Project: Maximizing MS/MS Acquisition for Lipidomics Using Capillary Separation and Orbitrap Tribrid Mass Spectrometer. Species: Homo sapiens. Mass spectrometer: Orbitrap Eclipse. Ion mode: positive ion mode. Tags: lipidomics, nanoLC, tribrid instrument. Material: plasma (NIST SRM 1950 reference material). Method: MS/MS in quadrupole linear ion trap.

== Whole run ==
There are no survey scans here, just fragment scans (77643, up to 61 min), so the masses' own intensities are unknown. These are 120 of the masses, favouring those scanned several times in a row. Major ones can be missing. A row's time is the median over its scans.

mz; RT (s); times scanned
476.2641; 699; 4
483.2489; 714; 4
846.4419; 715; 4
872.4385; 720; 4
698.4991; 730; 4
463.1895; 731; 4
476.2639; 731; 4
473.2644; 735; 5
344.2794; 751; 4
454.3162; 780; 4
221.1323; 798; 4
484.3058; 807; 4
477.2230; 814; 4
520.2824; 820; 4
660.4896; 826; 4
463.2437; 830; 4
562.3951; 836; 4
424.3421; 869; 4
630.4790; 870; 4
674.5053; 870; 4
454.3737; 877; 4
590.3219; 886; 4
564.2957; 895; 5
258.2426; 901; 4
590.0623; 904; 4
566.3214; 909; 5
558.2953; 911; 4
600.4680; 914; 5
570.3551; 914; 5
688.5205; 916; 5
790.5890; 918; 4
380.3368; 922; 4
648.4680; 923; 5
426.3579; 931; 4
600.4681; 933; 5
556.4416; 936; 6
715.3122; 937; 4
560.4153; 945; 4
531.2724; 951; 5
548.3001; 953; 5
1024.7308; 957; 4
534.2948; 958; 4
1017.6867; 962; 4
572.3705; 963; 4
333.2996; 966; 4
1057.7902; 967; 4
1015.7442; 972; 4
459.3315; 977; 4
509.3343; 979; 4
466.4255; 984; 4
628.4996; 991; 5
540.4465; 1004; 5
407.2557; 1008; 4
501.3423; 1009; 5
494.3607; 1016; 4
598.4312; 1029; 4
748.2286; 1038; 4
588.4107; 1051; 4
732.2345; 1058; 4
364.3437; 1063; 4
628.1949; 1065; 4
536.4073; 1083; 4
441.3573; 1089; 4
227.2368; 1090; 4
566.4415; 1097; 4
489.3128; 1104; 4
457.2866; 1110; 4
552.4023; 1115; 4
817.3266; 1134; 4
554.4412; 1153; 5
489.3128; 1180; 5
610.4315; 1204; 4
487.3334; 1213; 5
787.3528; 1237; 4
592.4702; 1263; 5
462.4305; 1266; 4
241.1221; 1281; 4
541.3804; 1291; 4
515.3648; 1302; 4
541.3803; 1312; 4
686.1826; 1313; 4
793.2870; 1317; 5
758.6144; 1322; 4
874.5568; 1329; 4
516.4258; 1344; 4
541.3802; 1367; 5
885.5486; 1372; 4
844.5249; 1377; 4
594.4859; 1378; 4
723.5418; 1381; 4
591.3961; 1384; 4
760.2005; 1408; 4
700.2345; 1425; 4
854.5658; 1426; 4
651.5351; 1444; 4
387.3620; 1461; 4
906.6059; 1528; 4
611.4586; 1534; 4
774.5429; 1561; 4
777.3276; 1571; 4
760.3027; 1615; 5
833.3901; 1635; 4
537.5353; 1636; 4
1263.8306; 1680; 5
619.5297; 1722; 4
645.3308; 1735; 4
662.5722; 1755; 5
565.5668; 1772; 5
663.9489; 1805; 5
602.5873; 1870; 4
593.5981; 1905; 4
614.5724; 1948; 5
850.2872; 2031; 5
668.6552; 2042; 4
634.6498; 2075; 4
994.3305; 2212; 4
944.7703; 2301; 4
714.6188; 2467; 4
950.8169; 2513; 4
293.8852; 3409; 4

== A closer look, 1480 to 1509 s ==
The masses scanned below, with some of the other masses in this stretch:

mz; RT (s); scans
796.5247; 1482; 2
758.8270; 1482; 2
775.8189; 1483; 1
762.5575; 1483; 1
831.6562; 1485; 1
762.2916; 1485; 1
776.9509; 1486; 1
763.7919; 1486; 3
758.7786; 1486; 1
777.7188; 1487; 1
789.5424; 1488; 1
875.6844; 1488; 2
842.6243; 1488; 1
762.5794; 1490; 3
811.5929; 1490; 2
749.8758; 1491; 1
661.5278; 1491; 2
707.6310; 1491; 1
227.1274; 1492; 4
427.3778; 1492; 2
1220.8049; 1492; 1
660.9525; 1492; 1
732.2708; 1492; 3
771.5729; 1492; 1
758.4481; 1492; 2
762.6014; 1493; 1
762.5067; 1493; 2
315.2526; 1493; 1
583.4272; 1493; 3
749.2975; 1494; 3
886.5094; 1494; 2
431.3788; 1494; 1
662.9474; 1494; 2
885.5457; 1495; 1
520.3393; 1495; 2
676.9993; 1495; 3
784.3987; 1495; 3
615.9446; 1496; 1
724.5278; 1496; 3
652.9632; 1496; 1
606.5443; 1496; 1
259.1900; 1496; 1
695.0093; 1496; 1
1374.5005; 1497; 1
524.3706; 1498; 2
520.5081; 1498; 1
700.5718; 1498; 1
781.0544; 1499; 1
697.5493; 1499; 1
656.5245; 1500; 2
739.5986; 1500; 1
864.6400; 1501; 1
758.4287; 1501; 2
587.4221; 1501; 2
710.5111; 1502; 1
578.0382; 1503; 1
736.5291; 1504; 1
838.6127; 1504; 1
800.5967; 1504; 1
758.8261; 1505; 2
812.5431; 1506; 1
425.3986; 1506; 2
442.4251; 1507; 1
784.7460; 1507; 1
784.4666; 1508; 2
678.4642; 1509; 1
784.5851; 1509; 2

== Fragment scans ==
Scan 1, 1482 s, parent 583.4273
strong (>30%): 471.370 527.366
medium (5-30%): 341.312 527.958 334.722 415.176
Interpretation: Tentative composition C37H60O3P+. This scan alone may not settle the call. Some main peaks are unassigned, so the spectrum may be mixed.

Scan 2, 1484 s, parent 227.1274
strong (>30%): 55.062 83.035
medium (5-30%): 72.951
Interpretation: Tentative composition C12H19O4+. This scan alone may not settle the call. Some main peaks are unassigned, so the spectrum may be mixed.

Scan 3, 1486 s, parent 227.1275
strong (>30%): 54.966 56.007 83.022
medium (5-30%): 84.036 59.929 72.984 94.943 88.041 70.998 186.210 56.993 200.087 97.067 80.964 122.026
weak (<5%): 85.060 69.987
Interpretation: Tentative composition C12H19O4+. This scan alone may not settle the call. Some main peaks are unassigned, so the spectrum may be mixed.

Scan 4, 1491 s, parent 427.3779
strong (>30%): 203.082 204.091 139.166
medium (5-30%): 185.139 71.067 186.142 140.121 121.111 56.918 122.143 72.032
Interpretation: Ion formula C26H51O4+; adduct and structure open. This scan alone may not settle the call. Some main peaks are unassigned, so the spectrum may be mixed.

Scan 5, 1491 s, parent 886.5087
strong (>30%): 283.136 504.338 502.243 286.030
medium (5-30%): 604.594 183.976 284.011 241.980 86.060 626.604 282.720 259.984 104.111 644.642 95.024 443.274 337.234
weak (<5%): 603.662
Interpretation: Unknown.

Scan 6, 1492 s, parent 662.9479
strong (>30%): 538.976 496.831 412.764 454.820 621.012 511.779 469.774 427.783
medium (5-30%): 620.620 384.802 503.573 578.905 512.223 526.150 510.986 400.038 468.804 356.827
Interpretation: Likely inorganic or metal-containing ion. Estimated probability 0.65.

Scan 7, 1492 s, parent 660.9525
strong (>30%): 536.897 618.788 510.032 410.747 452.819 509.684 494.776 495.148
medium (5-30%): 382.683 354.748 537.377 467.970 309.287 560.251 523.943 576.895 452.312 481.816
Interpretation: Likely inorganic or metal-containing ion. Estimated probability 0.65.

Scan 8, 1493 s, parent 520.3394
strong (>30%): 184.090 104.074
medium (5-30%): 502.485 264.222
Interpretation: Ion formula C26H51NO7P+; adduct and structure open. This scan alone may not settle the call.

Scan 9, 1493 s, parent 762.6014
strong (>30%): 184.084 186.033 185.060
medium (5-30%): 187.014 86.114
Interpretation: Tentative composition C42H85NO8P+. This scan alone may not settle the call.

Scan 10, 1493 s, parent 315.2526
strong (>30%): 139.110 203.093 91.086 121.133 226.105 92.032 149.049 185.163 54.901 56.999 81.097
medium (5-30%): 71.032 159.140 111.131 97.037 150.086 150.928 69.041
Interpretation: Tentative composition C18H35O4+. This scan alone may not settle the call. Some main peaks are unassigned, so the spectrum may be mixed.

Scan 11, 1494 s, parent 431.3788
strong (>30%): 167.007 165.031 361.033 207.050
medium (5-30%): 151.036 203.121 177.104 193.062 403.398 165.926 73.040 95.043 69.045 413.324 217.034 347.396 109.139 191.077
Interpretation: Not annotated.

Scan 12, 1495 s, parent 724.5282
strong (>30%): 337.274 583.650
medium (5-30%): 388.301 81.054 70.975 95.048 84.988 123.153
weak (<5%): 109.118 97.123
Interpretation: Assigned product ions: 337.274 C21H37O3+, 95.048 C6H7O+. Tentative composition C41H75NO7P+. Estimated probability 0.87.

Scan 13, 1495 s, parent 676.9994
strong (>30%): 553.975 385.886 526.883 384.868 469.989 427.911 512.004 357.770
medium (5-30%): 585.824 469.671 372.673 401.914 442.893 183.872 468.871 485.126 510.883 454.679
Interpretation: Likely inorganic or metal-containing ion. Estimated probability 0.65.

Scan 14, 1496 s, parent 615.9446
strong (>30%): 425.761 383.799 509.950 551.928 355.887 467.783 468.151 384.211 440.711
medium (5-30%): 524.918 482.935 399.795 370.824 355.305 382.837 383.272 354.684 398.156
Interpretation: Likely inorganic or metal-containing ion. Estimated probability 0.65.

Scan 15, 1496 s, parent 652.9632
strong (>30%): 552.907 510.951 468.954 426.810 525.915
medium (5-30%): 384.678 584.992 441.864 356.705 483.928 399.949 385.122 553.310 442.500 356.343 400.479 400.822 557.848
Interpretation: Likely inorganic or metal-containing ion. Estimated probability 0.65.

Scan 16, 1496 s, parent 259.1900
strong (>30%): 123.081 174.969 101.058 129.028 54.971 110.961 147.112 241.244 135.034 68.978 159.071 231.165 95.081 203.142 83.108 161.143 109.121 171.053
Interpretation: No confident match or formula.

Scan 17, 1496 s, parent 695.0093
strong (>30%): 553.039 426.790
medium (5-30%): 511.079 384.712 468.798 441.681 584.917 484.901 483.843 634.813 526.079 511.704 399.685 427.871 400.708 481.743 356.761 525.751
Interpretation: Likely inorganic or metal-containing ion. Estimated probability 0.65.

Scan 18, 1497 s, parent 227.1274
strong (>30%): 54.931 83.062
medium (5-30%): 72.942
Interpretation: Tentative composition C12H19O4+. This scan alone may not settle the call. Some main peaks are unassigned, so the spectrum may be mixed.

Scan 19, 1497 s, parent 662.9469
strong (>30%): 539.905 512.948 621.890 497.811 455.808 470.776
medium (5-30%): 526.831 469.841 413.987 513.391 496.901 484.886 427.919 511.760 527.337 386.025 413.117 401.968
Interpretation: Likely inorganic or metal-containing ion. Estimated probability 0.65.

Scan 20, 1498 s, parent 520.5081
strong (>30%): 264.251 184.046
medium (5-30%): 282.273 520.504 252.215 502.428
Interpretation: Tentative composition C34H66NO2+. This scan alone may not settle the call. Some main peaks are unassigned, so the spectrum may be mixed.

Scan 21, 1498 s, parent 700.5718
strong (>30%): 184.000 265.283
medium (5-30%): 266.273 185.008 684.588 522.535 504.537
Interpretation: Tentative composition C40H78NO8+. Estimated probability 0.57.

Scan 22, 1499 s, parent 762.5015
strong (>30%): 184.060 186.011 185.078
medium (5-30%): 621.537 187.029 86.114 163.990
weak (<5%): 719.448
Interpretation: Tentative composition C41H74NNaO8P+.

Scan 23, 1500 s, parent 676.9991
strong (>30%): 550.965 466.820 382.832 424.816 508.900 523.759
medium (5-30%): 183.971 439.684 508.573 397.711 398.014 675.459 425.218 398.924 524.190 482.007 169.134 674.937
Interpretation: Likely inorganic or metal-containing ion. Estimated probability 0.65.

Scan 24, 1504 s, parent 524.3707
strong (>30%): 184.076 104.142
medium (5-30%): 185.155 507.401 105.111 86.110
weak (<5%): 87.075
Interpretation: Ion formula C26H55NO7P+; adduct and structure open.

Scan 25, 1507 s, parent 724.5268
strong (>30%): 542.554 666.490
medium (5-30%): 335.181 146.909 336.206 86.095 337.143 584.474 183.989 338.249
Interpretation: Ion formula C41H75NO7P+; adduct and structure open. This scan alone may not settle the call.

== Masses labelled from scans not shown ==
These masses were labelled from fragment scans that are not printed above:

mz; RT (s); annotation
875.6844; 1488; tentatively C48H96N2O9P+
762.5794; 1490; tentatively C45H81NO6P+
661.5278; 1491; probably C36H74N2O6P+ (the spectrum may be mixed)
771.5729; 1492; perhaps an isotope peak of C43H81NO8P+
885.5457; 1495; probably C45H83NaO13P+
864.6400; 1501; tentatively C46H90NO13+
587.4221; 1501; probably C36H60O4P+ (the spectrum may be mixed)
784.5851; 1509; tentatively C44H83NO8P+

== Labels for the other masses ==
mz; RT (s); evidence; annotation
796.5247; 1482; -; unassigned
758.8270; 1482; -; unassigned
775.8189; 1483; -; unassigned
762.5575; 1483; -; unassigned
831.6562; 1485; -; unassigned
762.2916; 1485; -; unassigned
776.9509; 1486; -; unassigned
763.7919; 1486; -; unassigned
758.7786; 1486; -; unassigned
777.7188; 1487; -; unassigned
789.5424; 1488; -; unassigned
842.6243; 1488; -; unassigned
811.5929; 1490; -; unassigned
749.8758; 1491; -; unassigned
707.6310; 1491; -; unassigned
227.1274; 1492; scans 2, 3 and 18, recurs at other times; tentatively C12H19O4+ (the spectrum may be mixed) (perhaps background, or a peak's tail)
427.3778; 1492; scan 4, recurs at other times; probably C26H51O4+ (the spectrum may be mixed) (perhaps background, or a peak's tail)
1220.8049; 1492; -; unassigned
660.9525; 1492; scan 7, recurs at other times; probably an inorganic or metal-containing ion (perhaps background, or a peak's tail)
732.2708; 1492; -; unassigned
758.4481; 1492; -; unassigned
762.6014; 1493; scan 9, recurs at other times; tentatively C42H85NO8P+ (perhaps background, or a peak's tail)
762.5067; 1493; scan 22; tentatively C41H74NNaO8P+
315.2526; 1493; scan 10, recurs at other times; tentatively C18H35O4+ (the spectrum may be mixed) (perhaps background, or a peak's tail)
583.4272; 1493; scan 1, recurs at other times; tentatively C37H60O3P+ (the spectrum may be mixed) (perhaps background, or a peak's tail)
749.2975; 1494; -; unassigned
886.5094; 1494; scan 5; unassigned
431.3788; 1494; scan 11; unassigned
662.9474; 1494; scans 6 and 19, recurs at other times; probably an inorganic or metal-containing ion (perhaps background, or a peak's tail)
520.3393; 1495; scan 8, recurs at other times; probably C26H51NO7P+ (perhaps background, or a peak's tail)
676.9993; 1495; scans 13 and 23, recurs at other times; probably an inorganic or metal-containing ion (perhaps background, or a peak's tail)
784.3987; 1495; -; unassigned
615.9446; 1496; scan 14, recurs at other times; probably an inorganic or metal-containing ion (perhaps background, or a peak's tail)
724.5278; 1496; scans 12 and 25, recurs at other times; tentatively C41H75NO7P+ (perhaps background, or a peak's tail)
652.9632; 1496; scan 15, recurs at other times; probably an inorganic or metal-containing ion (perhaps background, or a peak's tail)
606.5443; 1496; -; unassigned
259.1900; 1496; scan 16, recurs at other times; unassigned (perhaps background, or a peak's tail)
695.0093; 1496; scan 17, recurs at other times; probably an inorganic or metal-containing ion (perhaps background, or a peak's tail)
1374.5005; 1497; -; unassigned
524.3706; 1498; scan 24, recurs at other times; probably C26H55NO7P+ (perhaps background, or a peak's tail)
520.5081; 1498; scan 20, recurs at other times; tentatively C34H66NO2+ (the spectrum may be mixed) (perhaps background, or a peak's tail)
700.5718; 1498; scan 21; tentatively C40H78NO8+
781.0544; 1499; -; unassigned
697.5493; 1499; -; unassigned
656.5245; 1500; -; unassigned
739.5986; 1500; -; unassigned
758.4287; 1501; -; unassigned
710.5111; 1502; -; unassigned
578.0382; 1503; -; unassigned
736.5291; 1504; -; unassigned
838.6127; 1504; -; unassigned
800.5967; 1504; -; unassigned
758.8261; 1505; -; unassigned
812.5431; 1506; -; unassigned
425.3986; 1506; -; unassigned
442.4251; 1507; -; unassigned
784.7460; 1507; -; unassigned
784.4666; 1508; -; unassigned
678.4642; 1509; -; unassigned